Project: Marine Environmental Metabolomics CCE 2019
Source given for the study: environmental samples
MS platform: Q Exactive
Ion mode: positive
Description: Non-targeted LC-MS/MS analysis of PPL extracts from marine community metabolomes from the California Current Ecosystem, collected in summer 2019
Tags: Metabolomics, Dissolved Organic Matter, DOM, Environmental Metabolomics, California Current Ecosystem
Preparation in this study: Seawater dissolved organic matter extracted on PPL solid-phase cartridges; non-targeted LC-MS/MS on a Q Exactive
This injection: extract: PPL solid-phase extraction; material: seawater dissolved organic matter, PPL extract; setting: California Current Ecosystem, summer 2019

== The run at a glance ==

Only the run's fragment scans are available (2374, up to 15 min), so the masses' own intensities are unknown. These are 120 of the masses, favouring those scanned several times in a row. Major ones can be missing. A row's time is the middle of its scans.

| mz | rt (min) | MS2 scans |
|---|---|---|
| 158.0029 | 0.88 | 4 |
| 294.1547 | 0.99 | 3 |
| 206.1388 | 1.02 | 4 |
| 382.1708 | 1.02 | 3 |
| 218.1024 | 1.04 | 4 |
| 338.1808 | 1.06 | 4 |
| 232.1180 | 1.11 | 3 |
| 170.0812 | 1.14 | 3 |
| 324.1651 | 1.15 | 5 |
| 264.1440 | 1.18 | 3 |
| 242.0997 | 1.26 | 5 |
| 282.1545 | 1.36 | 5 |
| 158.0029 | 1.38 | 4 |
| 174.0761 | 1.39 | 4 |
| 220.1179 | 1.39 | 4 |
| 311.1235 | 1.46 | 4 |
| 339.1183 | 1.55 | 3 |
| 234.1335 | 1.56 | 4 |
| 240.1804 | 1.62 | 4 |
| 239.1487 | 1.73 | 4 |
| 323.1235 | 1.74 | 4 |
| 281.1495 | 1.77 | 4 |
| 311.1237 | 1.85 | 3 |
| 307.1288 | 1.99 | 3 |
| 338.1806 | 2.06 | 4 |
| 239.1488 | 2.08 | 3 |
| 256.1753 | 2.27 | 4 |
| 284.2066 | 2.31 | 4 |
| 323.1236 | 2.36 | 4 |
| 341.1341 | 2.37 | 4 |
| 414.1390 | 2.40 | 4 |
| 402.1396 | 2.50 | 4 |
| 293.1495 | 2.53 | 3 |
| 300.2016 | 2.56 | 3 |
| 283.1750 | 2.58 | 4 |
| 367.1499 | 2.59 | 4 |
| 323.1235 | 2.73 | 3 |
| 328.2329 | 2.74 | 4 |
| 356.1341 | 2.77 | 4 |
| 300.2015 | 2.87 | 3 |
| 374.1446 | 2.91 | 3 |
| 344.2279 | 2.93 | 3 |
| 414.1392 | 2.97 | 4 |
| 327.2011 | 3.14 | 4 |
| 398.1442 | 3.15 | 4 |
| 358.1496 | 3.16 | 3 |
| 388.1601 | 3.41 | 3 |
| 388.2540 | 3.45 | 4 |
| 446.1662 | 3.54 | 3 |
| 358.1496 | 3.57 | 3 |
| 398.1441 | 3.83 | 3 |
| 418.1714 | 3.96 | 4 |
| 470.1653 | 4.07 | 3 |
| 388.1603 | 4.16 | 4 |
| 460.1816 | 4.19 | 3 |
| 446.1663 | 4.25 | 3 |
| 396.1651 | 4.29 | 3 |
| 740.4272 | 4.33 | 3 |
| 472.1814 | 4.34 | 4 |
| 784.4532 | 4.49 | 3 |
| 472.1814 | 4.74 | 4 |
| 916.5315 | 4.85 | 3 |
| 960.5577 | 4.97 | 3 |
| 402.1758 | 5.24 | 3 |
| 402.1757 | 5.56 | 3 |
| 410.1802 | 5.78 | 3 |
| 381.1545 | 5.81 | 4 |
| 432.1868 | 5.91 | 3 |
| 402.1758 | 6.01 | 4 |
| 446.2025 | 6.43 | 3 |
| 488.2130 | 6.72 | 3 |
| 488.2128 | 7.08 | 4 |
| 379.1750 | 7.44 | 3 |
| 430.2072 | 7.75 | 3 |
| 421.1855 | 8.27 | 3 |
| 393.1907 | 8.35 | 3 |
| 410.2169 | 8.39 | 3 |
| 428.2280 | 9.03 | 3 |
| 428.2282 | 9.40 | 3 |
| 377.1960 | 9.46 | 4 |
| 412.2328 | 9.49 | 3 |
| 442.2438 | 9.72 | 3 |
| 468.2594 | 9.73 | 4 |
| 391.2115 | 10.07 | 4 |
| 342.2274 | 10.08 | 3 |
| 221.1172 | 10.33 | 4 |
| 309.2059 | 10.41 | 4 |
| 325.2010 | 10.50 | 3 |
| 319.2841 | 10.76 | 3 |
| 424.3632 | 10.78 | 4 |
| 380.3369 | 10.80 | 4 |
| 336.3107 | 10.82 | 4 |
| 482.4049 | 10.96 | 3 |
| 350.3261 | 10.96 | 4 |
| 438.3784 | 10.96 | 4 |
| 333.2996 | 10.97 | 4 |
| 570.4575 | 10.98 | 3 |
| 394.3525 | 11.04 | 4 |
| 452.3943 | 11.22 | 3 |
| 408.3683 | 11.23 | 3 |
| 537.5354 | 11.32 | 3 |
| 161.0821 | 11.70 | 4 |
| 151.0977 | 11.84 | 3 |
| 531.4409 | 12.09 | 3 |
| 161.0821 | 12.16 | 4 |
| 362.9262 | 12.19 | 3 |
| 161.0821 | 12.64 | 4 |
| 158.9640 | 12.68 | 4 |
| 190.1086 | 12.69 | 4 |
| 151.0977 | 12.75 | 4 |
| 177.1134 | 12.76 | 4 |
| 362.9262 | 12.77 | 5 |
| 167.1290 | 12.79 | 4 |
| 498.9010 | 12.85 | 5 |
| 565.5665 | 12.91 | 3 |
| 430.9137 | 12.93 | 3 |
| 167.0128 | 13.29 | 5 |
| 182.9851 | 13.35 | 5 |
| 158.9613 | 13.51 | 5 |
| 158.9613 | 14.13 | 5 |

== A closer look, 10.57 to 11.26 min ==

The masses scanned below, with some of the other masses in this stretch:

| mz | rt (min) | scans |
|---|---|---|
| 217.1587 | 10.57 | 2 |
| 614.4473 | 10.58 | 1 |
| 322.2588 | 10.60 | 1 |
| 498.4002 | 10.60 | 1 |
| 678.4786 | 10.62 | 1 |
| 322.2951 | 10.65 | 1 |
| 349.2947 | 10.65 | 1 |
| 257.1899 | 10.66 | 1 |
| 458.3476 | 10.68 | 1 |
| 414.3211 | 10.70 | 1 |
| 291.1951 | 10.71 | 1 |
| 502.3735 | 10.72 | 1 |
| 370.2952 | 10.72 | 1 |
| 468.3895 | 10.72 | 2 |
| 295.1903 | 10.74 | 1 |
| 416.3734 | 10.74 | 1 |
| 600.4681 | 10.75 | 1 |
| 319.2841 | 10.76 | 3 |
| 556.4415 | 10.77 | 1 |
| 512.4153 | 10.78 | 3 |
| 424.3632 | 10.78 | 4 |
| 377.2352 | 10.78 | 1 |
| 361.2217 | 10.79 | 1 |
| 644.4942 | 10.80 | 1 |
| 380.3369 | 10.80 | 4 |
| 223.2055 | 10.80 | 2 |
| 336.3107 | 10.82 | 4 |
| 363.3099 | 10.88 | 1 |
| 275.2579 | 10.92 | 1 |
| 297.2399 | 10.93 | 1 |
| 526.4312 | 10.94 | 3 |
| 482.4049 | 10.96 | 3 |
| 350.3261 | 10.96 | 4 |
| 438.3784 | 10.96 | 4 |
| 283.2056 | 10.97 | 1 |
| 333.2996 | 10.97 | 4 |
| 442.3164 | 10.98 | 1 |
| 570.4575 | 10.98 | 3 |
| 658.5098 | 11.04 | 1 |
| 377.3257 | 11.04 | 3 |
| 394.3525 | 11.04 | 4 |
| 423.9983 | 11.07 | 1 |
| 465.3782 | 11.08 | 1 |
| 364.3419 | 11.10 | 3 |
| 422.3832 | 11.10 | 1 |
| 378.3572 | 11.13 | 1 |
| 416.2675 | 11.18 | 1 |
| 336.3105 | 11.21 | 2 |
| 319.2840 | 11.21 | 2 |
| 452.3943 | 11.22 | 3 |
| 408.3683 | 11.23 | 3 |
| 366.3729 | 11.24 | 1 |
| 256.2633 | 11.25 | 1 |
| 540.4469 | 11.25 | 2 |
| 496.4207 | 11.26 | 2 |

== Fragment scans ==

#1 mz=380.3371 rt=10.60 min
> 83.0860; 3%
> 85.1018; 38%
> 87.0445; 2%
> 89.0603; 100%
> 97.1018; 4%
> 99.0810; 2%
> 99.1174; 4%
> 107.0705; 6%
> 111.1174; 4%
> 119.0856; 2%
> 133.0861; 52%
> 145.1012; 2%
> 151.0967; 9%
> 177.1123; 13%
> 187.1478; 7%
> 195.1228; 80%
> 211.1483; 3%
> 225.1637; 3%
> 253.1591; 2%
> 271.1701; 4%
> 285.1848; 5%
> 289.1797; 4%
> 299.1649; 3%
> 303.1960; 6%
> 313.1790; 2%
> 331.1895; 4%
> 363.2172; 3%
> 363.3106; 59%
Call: Likely 3,6,9,12-Tetraoxatetracosan-1-ol, CCCCCCCCCCCCOCCOCCOCCOCCO or a close isomer (C20H42O5, [M+NH4]+).
Assigned peaks: 195.1228 = C8H19O5+ loss of C12H27N; 187.1478 = C14H19+; 151.0967 = C6H15O4+; 111.1174 = C8H15+; 107.0705 = C4H11O3+; 85.1018 = C6H13+

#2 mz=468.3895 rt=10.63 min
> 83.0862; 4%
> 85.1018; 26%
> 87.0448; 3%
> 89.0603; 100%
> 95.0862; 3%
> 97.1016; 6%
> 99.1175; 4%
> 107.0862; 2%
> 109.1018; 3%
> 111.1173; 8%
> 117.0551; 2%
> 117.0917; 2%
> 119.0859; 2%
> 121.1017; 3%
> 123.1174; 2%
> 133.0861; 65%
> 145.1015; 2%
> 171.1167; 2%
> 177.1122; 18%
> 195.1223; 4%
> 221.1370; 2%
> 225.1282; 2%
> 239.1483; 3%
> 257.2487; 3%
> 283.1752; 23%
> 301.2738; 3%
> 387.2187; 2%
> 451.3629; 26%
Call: Ion C24H54NO7+, likely [M+NH4]+ of C24H50O7; structure open.
Chance of each structure for C24H50O7 [M+NH4]+: Hexaethylene glycol monododecyl ether, CCCCCCCCCCCCOCCOCCOCCOCCOCCOCCO, p=38%; CCCCCCCCCCC(C)OCCOCCOCCOCCOCCOCCO (in silico), p=5%; not listed, p=57%
Assigned peaks: 283.1752 = C12H27O7+ loss of C12H27N; 111.1173 = C8H15+; 97.1016 = C7H13+; 85.1018 = C6H13+

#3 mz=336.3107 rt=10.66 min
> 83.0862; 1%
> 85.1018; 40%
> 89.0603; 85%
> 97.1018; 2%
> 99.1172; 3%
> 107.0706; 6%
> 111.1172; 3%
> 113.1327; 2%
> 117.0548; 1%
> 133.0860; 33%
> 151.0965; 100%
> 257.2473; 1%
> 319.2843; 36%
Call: Likely Triethylene Glycol Monododecyl Ether, CCCCCCCCCCCCOCCOCCOCCO or a close isomer (C18H38O4, [M+NH4]+). Class: Organooxygen compounds.
Assigned peaks: 151.0965 = C6H15O4+ loss of C12H27N; 107.0706 = C4H11O3+; 85.1018 = C6H13+

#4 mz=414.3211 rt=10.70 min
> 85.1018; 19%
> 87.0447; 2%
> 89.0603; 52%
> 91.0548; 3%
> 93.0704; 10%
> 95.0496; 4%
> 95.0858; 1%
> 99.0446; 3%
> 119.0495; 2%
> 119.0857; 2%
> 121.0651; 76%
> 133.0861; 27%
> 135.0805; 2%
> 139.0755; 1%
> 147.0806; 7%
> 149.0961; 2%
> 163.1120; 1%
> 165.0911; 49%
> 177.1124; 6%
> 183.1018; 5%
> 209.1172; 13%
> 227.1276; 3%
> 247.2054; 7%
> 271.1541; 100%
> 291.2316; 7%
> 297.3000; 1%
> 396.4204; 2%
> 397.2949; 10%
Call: Ion C23H44NO5+, likely [M+NH4]+ of C23H40O5; structure open.
Assigned peaks: 271.1541 = C14H23O5+ loss of C9H21N; 209.1172 = C12H17O3+; 183.1018 = C10H15O3+; 165.0911 = C10H13O2+; 147.0806 = C10H11O+; 121.0651 = C8H9O+; 93.0704 = C7H9+; 85.1018 = C6H13+

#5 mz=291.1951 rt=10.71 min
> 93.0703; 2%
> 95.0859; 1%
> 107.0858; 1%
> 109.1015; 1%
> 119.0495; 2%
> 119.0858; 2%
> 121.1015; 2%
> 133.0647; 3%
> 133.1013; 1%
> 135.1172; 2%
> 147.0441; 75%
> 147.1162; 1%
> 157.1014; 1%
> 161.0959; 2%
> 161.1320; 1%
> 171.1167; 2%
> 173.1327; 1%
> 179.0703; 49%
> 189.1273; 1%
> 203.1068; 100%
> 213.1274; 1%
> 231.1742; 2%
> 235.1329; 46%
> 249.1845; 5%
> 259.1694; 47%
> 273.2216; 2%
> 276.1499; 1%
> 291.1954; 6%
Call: [M+H]+ of C18H26O3; best candidate, uncertain: COC(=O)C=Cc1cc(C(C)(C)C)c(O)c(C(C)(C)C)c1. Class: Cinnamic acids and derivatives.
Chance of each structure for C18H26O3 [M+H]+: COC(=O)C=Cc1cc(C(C)(C)C)c(O)c(C(C)(C)C)c1, p=58%; COC(=O)C=Cc1cc(C(C)(C)C)cc(C(C)(C)C)c1O, p=9%; not listed, p=33%
Assigned peaks: 291.1954 = C18H27O3+ (precursor); 259.1694 = C17H23O2+ loss of CH4O; 235.1329 = C14H19O3+ loss of C4H8; 203.1068 = C13H15O2+ loss of C5H12O; 179.0703 = C10H11O3+ loss of C8H16; 147.0441 = C9H7O2+ loss of C9H20O

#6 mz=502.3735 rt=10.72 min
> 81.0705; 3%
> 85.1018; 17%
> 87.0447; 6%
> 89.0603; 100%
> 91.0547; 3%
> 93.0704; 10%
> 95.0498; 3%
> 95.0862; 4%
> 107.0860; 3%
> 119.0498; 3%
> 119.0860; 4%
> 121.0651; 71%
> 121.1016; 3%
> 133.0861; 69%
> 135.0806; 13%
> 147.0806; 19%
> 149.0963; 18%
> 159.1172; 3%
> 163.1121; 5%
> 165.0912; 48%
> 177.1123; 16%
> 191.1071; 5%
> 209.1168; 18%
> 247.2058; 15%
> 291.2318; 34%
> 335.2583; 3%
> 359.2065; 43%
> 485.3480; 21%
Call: Ion C27H52NO7+, likely [M+NH4]+ of C27H48O7; structure open.
Chance of each structure for C27H48O7 [M+NH4]+: CCCCCCC(C)(C)c1ccc(OCCOCCOCCOCCOCCOCCO)cc1, p=21%; CCCCCCCCCc1ccc(OCCOCCOCCOCCOCCOCCO)cc1, p=14%; not listed, p=65%
Assigned peaks: 485.3480 = C27H49O7+ loss of NH3; 247.2058 = C17H27O+; 191.1071 = C12H15O2+; 165.0912 = C10H13O2+; 163.1121 = C11H15O+; 149.0963 = C10H13O+; 147.0806 = C10H11O+; 135.0806 = C9H11O+; 121.0651 = C8H9O+; 119.0860 = C9H11+; 93.0704 = C7H9+; 87.0447 = C4H7O2+; 85.1018 = C6H13+

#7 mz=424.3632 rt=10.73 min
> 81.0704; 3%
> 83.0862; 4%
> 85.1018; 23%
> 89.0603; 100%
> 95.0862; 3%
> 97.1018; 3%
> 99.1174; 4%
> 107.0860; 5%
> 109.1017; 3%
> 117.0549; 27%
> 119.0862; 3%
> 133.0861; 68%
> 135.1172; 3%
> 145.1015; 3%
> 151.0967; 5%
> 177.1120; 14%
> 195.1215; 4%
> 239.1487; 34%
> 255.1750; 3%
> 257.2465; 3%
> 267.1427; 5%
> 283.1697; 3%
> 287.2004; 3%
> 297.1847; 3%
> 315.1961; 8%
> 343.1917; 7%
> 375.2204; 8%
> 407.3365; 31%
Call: Likely Laureth-5, CCCCCCCCCCCCOCCOCCOCCOCCOCCO or a close isomer (C22H46O6, [M+NH4]+). Class: Organooxygen compounds.
Assigned peaks: 151.0967 = C6H15O4+; 117.0549 = C5H9O3+; 107.0860 = C8H11+; 99.1174 = C7H15+; 85.1018 = C6H13+; 83.0862 = C6H11+

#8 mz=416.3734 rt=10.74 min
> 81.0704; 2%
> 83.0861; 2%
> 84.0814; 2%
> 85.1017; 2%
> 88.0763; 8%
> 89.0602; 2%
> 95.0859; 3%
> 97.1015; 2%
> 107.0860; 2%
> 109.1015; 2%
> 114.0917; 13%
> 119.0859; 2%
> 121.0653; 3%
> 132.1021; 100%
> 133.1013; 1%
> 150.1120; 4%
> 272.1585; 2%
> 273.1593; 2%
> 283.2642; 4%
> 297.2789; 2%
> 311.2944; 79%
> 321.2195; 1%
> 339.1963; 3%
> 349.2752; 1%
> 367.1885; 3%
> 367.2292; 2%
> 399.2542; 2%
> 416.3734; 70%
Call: Tentatively CCCCCCCCCCCCCCCCCC(=O)OCCN(CCO)CCO or a related isomer (C24H49NO4, [M+H]+). Class: Fatty Acyls.
Assigned peaks: 416.3734 = C24H50NO4+ (precursor); 283.2642 = C18H35O2+ loss of C6H15NO2; 132.1021 = C6H14NO2+; 114.0917 = C6H12NO+; 88.0763 = C4H10NO+

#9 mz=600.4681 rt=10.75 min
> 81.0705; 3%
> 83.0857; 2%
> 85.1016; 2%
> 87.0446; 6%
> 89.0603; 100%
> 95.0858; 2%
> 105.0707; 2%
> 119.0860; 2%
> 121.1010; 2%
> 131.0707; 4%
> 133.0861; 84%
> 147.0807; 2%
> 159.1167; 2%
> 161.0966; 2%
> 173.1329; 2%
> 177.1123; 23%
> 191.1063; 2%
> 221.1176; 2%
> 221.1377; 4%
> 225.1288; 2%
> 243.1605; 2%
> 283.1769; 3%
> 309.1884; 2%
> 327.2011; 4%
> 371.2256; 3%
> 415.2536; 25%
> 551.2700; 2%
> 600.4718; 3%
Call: Likely Polidocanol, CCCCCCCCCCCCOCCOCCOCCOCCOCCOCCOCCOCCOCCO or a close isomer (C30H62O10, [M+NH4]+). Class: Organooxygen compounds.
Assigned peaks: 600.4718 = C30H66NO10+ (precursor); 177.1123 = C8H17O4+; 133.0861 = C6H13O3+; 131.0707 = C6H11O3+; 89.0603 = C4H9O2+; 87.0446 = C4H7O2+

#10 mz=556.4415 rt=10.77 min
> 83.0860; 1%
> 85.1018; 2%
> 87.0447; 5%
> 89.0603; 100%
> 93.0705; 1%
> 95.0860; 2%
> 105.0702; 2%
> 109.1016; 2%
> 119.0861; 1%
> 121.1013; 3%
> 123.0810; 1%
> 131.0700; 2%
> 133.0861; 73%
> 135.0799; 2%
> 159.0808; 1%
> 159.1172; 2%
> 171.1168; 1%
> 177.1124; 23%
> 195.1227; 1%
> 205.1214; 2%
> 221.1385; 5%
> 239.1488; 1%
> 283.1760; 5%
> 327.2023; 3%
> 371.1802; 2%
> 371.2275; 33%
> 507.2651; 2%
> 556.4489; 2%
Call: Tentatively Octaethylene glycol monododecyl ether, CCCCCCCCCCCCOCCOCCOCCOCCOCCOCCOCCOCCO or a related isomer (C28H58O9, [M+NH4]+).
Chance of each structure for C28H58O9 [M+NH4]+: Octaethylene glycol monododecyl ether, CCCCCCCCCCCCOCCOCCOCCOCCOCCOCCOCCOCCO, p=34%; not listed, p=66%
Assigned peaks: 556.4489 = C28H62NO9+ (precursor); 283.1760 = C12H27O7+; 221.1385 = C10H21O5+; 177.1124 = C8H17O4+; 133.0861 = C6H13O3+; 89.0603 = C4H9O2+; 87.0447 = C4H7O2+

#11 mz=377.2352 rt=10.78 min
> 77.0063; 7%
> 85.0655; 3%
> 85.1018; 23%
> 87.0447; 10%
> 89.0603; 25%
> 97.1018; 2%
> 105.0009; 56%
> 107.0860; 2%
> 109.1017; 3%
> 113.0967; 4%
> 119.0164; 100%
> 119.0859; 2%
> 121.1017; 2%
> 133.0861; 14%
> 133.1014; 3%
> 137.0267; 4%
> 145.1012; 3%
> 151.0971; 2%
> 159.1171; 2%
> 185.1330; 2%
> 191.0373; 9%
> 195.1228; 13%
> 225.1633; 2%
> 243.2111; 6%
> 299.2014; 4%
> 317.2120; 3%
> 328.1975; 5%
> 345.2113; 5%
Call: Ion C19H37O5S+, likely [M+H]+ of C19H36O5S; structure open. This scan alone may not settle the call.
Assigned peaks: 345.2113 = C18H33O4S+ loss of CH4O; 243.2111 = C18H27+; 195.1228 = C8H19O5+ loss of C11H18S; 191.0373 = C7H11O4S+ loss of C12H26O; 137.0267 = C4H9O3S+; 119.0164 = C4H7O2S+; 113.0967 = C7H13O+; 105.0009 = C3H5O2S+; 87.0447 = C4H7O2+; 85.1018 = C6H13+; 77.0063 = C2H5OS+

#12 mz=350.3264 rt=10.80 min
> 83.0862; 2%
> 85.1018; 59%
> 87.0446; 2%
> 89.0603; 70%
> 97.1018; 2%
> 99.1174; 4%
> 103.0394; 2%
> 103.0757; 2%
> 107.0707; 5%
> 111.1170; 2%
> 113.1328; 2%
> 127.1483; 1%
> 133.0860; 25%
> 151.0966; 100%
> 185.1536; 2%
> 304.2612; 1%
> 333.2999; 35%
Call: Tentatively 2-[2-(2-tridecoxyethoxy)ethoxy]ethanol, CCCCCCCCCCCCCOCCOCCOCCO or a related isomer (C19H40O4, [M+NH4]+). Class: Organooxygen compounds.
Assigned peaks: 151.0966 = C6H15O4+ loss of C13H29N; 107.0707 = C4H11O3+; 85.1018 = C6H13+

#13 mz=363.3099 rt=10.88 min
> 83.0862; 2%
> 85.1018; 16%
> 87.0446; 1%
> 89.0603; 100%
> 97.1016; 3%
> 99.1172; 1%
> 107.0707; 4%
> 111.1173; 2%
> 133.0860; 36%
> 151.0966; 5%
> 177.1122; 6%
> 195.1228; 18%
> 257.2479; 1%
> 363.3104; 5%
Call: This mass peaks at the same time as that of scan 1, and the two masses fit one molecule, C20H42O5, as [M+NH4]+ there and [M+H]+ here. Tentatively 3,6,9,12-Tetraoxatetracosan-1-ol, CCCCCCCCCCCCOCCOCCOCCOCCO or a related isomer (C20H42O5, [M+H]+).
Chance of each structure for C20H42O5 [M+H]+: 3,6,9,12-Tetraoxatetracosan-1-ol, CCCCCCCCCCCCOCCOCCOCCOCCO, p=30%; 2-[2-[2-[2-(3-methylundecoxy)ethoxy]ethoxy]ethoxy]ethanol, CCCCCCCCC(C)CCOCCOCCOCCOCCO, p=3%; not listed, p=67%
Assigned peaks: 363.3104 = C20H43O5+ (precursor); 195.1228 = C8H19O5+ loss of C12H24; 151.0966 = C6H15O4+; 107.0707 = C4H11O3+; 85.1018 = C6H13+

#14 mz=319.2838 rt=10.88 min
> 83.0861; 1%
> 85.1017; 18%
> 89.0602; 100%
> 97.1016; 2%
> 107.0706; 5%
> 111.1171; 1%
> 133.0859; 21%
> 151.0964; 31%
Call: This mass peaks at the same time as that of scan 3, and together they fit one molecule, C18H38O4, as [M+NH4]+ there and [M+H]+ here. Level 2: Triethylene Glycol Monododecyl Ether | C18H38O4 | [M+H]+ | CCCCCCCCCCCCOCCOCCOCCO The spectrum does not place double bonds or branches.
Assigned peaks: 151.0964 = C6H15O4+ loss of C12H24; 111.1171 = C8H15+; 107.0706 = C4H11O3+; 97.1016 = C7H13+; 85.1017 = C6H13+

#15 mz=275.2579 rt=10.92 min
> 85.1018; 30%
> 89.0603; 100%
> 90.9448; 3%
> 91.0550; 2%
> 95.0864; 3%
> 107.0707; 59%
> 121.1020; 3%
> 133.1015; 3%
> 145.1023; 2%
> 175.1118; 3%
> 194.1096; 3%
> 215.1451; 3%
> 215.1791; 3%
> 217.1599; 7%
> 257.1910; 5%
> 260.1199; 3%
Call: Likely 2-(2-dodecoxyethoxy)ethanol, CCCCCCCCCCCCOCCOCCO or a close isomer (C16H34O3, [M+H]+).
Assigned peaks: 107.0707 = C4H11O3+ loss of C12H24; 85.1018 = C6H13+ loss of C10H22O3

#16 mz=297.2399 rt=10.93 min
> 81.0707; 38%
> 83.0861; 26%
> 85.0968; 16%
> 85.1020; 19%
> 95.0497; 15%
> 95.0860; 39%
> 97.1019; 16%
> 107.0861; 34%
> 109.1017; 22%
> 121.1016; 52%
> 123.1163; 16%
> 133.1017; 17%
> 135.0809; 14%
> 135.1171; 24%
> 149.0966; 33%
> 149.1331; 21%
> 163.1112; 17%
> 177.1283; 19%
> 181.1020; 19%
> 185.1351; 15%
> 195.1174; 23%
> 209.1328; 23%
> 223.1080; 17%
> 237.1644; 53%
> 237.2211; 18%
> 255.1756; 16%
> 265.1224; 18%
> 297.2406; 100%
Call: Comes out with scan 15, and the two masses fit one molecule, C16H34O3, as [M+H]+ there and [M+Na]+ here. The ion is then C16H34NaO3+.

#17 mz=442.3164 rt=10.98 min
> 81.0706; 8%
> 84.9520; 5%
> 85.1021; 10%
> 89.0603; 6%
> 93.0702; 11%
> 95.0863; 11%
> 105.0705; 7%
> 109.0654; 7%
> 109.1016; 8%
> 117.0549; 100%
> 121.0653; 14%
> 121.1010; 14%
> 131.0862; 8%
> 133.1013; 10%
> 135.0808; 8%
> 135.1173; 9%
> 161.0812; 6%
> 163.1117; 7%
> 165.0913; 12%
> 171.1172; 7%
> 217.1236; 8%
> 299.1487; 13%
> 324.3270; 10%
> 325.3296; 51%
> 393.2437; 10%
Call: Ion C24H44NO6+, likely [M+NH4]+ of C24H40O6; structure open.
Assigned peaks: 324.3270 = C21H42NO+ loss of C3H2O5; 217.1236 = C14H17O2+; 171.1172 = C13H15+; 165.0913 = C10H13O2+; 163.1117 = C11H15O+; 161.0812 = C7H13O4+; 135.1173 = C10H15+; 135.0808 = C9H11O+; 133.1013 = C10H13+; 131.0862 = C10H11+; 121.1010 = C9H13+; 121.0653 = C8H9O+; 117.0549 = C5H9O3+; 109.1016 = C8H13+; 109.0654 = C7H9O+; 105.0705 = C8H9+; 95.0863 = C7H11+; 93.0702 = C7H9+; 85.1021 = C6H13+; 81.0706 = C6H9+

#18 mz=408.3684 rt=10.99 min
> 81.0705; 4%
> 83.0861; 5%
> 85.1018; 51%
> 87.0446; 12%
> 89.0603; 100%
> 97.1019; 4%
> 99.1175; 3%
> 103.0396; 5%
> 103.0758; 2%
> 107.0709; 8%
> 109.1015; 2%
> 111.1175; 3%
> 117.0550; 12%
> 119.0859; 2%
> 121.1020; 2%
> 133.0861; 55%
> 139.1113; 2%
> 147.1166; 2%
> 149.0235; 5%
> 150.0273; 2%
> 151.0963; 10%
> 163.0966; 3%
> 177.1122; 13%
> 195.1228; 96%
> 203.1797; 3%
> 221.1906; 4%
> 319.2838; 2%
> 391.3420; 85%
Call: Tentatively 2-[2-[2-(2-tetradecoxyethoxy)ethoxy]ethoxy]ethanol, CCCCCCCCCCCCCCOCCOCCOCCOCCO or a related isomer (C22H46O5, [M+NH4]+).
Assigned peaks: 391.3420 = C22H47O5+ loss of NH3; 221.1906 = C15H25O+; 195.1228 = C8H19O5+; 151.0963 = C6H15O4+; 117.0550 = C5H9O3+; 107.0709 = C4H11O3+; 103.0396 = C4H7O3+; 97.1019 = C7H13+; 87.0446 = C4H7O2+; 85.1018 = C6H13+; 83.0861 = C6H11+; 81.0705 = C6H9+

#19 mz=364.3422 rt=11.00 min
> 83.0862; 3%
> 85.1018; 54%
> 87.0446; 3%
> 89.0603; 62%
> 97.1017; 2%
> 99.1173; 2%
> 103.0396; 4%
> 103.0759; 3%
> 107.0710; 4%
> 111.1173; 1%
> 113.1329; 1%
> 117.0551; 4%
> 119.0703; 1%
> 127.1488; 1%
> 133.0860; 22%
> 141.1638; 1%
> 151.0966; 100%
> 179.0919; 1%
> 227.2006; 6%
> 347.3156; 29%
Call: Tentatively 2-[2-(2-tetradecoxyethoxy)ethoxy]ethanol, CCCCCCCCCCCCCCOCCOCCOCCO or a related isomer (C20H42O4, [M+NH4]+).
Assigned peaks: 151.0966 = C6H15O4+; 117.0551 = C5H9O3+; 85.1018 = C6H13+

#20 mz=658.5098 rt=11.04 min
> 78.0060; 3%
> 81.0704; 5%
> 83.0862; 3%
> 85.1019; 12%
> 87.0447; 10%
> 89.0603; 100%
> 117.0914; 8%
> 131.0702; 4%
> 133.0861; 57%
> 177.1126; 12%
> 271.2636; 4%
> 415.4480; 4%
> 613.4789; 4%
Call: Tentatively C13-Alcohol-10-ethoxylate, CCCCCCCCCCCCCOCCOCCOCCOCCOCCOCCOCCOCCOCCOCCO or a related isomer (C33H68O11, [M+NH4]+). Class: Organooxygen compounds.
Chance of each structure for C33H68O11 [M+NH4]+: C13-Alcohol-10-ethoxylate, CCCCCCCCCCCCCOCCOCCOCCOCCOCCOCCOCCOCCOCCOCCO, p=41%; CC(C)CCCCCCCCCCOCCOCCOCCOCCOCCOCCOCCOCCOCCOCCO, p=5%; not listed, p=54%
Assigned peaks: 271.2636 = C17H35O2+; 177.1126 = C8H17O4+; 133.0861 = C6H13O3+; 117.0914 = C6H13O2+; 89.0603 = C4H9O2+; 87.0447 = C4H7O2+; 85.1019 = C6H13+; 81.0704 = C6H9+

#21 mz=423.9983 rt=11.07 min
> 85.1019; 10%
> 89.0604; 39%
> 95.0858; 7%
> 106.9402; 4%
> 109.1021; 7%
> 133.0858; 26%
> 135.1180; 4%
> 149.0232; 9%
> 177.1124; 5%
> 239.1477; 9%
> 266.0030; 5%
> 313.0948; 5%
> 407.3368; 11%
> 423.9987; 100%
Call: Fragments with one fitting formula: 95.0858 C7H11+, 89.0604 C4H9O2+, 85.1019 C6H13+.

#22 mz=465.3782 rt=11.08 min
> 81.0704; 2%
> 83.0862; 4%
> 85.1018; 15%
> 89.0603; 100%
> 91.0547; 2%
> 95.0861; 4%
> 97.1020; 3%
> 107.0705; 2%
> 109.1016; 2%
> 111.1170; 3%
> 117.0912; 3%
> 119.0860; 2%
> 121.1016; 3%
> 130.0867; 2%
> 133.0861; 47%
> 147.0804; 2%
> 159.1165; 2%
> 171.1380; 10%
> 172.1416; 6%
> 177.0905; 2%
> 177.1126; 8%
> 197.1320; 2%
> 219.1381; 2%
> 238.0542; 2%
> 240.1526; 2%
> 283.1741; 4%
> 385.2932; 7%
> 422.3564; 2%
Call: Ion C25H53O7+, likely [M+H]+ of C25H52O7; structure open. Class: Organooxygen compounds.
Assigned peaks: 171.1380 = C10H19O2+; 85.1018 = C6H13+; 83.0862 = C6H11+

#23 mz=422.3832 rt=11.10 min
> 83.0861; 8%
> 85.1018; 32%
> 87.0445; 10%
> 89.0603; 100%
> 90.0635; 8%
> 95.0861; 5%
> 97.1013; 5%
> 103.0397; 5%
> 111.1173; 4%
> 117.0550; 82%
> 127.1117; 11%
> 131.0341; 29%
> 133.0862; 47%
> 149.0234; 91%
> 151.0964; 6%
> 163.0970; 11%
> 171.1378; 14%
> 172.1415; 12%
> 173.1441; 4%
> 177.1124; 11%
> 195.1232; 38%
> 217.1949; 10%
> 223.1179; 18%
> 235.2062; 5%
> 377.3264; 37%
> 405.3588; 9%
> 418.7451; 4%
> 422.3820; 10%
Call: Neutral losses: C2H7N to 377.3264. Fragments with one fitting formula: 163.0970 C7H15O4+, 149.0234 C8H5O3+, 133.0862 C6H13O3+, 131.0341 C5H7O4+, 127.1117 C8H15O+, 117.0550 C5H9O3+, 103.0397 C4H7O3+, 97.1013 C7H13+, 89.0603 C4H9O2+, 87.0445 C4H7O2+, 85.1018 C6H13+, 83.0861 C6H11+.

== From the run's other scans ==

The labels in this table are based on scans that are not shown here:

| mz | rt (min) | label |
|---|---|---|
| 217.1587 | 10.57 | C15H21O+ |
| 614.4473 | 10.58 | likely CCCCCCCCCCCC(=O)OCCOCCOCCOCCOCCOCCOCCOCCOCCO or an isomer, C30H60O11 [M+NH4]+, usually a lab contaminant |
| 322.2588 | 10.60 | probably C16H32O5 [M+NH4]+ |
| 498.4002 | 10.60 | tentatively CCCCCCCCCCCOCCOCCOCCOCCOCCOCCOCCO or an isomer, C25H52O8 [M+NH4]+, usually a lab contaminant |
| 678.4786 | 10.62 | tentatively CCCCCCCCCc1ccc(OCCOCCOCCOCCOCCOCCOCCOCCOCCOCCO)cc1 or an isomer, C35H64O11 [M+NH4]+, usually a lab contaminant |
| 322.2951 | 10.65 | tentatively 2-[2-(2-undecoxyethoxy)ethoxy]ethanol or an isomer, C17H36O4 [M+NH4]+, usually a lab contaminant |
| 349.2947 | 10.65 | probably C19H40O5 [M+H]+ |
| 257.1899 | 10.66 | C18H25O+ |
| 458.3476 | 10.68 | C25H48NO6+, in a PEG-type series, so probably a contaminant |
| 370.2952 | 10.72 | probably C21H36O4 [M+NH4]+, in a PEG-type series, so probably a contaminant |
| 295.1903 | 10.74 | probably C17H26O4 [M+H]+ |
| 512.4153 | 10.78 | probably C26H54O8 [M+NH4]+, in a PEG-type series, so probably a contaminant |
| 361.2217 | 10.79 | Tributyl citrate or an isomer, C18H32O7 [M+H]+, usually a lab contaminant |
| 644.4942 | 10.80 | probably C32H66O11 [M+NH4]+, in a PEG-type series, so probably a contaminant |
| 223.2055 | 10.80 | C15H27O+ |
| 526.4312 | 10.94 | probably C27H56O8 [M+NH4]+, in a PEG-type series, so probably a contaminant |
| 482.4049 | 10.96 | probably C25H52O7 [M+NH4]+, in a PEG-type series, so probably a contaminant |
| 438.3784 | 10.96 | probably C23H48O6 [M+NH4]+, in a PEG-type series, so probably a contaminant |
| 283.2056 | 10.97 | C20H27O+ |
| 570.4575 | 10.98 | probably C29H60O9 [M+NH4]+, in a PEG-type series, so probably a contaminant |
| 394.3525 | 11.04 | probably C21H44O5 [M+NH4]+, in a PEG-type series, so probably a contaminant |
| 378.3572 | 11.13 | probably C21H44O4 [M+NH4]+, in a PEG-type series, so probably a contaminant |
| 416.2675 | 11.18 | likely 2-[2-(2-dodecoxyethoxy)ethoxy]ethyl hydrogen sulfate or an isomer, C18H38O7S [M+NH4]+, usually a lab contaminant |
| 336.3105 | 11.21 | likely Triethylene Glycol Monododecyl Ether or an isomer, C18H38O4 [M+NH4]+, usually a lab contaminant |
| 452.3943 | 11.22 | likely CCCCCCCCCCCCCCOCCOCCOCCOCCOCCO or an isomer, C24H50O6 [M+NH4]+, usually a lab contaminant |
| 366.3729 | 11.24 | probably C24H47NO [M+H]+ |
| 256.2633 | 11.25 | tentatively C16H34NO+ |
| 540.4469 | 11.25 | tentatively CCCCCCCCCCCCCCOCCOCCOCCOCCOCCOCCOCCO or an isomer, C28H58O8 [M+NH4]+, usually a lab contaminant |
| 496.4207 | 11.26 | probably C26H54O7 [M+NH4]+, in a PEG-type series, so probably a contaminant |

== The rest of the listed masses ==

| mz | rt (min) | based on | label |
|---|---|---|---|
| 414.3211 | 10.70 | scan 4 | probably C23H40O5 [M+NH4]+, in a PEG-type series, so probably a contaminant |
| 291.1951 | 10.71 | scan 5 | tentatively COC(=O)C=Cc1cc(C(C)(C)C)c(O)c(C(C)(C)C)c1, C18H26O3 [M+H]+, usually a lab contaminant |
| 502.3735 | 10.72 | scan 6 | probably C27H48O7 [M+NH4]+, in a PEG-type series, so probably a contaminant |
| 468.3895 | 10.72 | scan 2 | probably C24H50O7 [M+NH4]+, in a PEG-type series, so probably a contaminant |
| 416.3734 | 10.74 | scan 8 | tentatively CCCCCCCCCCCCCCCCCC(=O)OCCN(CCO)CCO or an isomer, C24H49NO4 [M+H]+, usually a lab contaminant |
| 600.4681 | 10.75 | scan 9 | likely Polidocanol or an isomer, C30H62O10 [M+NH4]+, usually a lab contaminant |
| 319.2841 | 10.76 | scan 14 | putatively Triethylene Glycol Monododecyl Ether or an isomer, C18H38O4 [M+H]+, usually a lab contaminant |
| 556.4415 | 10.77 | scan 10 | tentatively Octaethylene glycol monododecyl ether or an isomer, C28H58O9 [M+NH4]+, usually a lab contaminant |
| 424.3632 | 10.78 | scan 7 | likely Laureth-5 or an isomer, C22H46O6 [M+NH4]+, usually a lab contaminant |
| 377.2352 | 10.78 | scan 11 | probably C19H36O5S [M+H]+ |
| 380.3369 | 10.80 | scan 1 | likely 3,6,9,12-Tetraoxatetracosan-1-ol or an isomer, C20H42O5 [M+NH4]+, usually a lab contaminant |
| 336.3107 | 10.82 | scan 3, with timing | probably [M+NH4]+ of the molecule that gives 319.2841 (putatively Triethylene Glycol Monododecyl Ether or an isomer), usually a lab contaminant |
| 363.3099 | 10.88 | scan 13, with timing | probably [M+H]+ of the molecule that gives 380.3369 (likely 3,6,9,12-Tetraoxatetracosan-1-ol or an isomer), usually a lab contaminant |
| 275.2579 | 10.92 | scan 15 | likely 2-(2-dodecoxyethoxy)ethanol or an isomer, C16H34O3 [M+H]+, usually a lab contaminant |
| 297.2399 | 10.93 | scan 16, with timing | probably [M+Na]+ of the molecule that gives 275.2579 (likely 2-(2-dodecoxyethoxy)ethanol or an isomer), usually a lab contaminant |
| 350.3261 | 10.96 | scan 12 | tentatively 2-[2-(2-tridecoxyethoxy)ethoxy]ethanol or an isomer, C19H40O4 [M+NH4]+, usually a lab contaminant |
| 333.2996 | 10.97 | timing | probably [M+H]+ of the molecule that gives 350.3261 (tentatively 2-[2-(2-tridecoxyethoxy)ethoxy]ethanol or an isomer), usually a lab contaminant |
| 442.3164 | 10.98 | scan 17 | probably C24H40O6 [M+NH4]+ |
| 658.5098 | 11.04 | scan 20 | tentatively C13-Alcohol-10-ethoxylate or an isomer, C33H68O11 [M+NH4]+, usually a lab contaminant |
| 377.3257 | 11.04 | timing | probably [M+H]+ of the molecule that gives 394.3525 (C21H44O5), in a PEG-type series, so probably a contaminant |
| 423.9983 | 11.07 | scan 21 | not assigned |
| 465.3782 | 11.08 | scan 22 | probably C25H52O7 [M+H]+ |
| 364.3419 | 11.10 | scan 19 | tentatively 2-[2-(2-tetradecoxyethoxy)ethoxy]ethanol or an isomer, C20H42O4 [M+NH4]+, usually a lab contaminant |
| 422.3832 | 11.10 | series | probably an ethoxylated polymer, one of a series 44.026 Da apart in neutral mass |
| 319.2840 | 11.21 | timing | probably [M+H]+ of the molecule that gives 336.3105 (likely Triethylene Glycol Monododecyl Ether or an isomer), usually a lab contaminant |
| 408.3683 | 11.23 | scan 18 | tentatively 2-[2-[2-(2-tetradecoxyethoxy)ethoxy]ethoxy]ethanol or an isomer, C22H46O5 [M+NH4]+, usually a lab contaminant |

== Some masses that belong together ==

- At 10.76 min, 2 masses probably come from one molecule, putatively Triethylene Glycol Monododecyl Ether or an isomer (C18H38O4), usually a lab contaminant: 319.2841 [M+H]+ and 336.3107 [M+NH4]+.
- At 10.80 min, 2 masses probably come from one molecule, likely 3,6,9,12-Tetraoxatetracosan-1-ol or an isomer (C20H42O5), usually a lab contaminant: 380.3369 [M+NH4]+ and 363.3099 [M+H]+.
- At 10.92 min, 2 masses probably come from one molecule, likely 2-(2-dodecoxyethoxy)ethanol or an isomer (C16H34O3), usually a lab contaminant: 275.2579 [M+H]+ and 297.2399 [M+Na]+.
- At 10.96 min, 2 masses probably come from one molecule, tentatively 2-[2-(2-tridecoxyethoxy)ethoxy]ethanol or an isomer (C19H40O4), usually a lab contaminant: 350.3261 [M+NH4]+ and 333.2996 [M+H]+.
- At 11.04 min, 2 masses probably come from one molecule, C21H44O5, in a PEG-type series, so probably a contaminant: 394.3525 [M+NH4]+ and 377.3257 [M+H]+.
- At 11.21 min, 2 masses probably come from one molecule, likely Triethylene Glycol Monododecyl Ether or an isomer (C18H38O4), usually a lab contaminant: 336.3105 [M+NH4]+ and 319.2840 [M+H]+.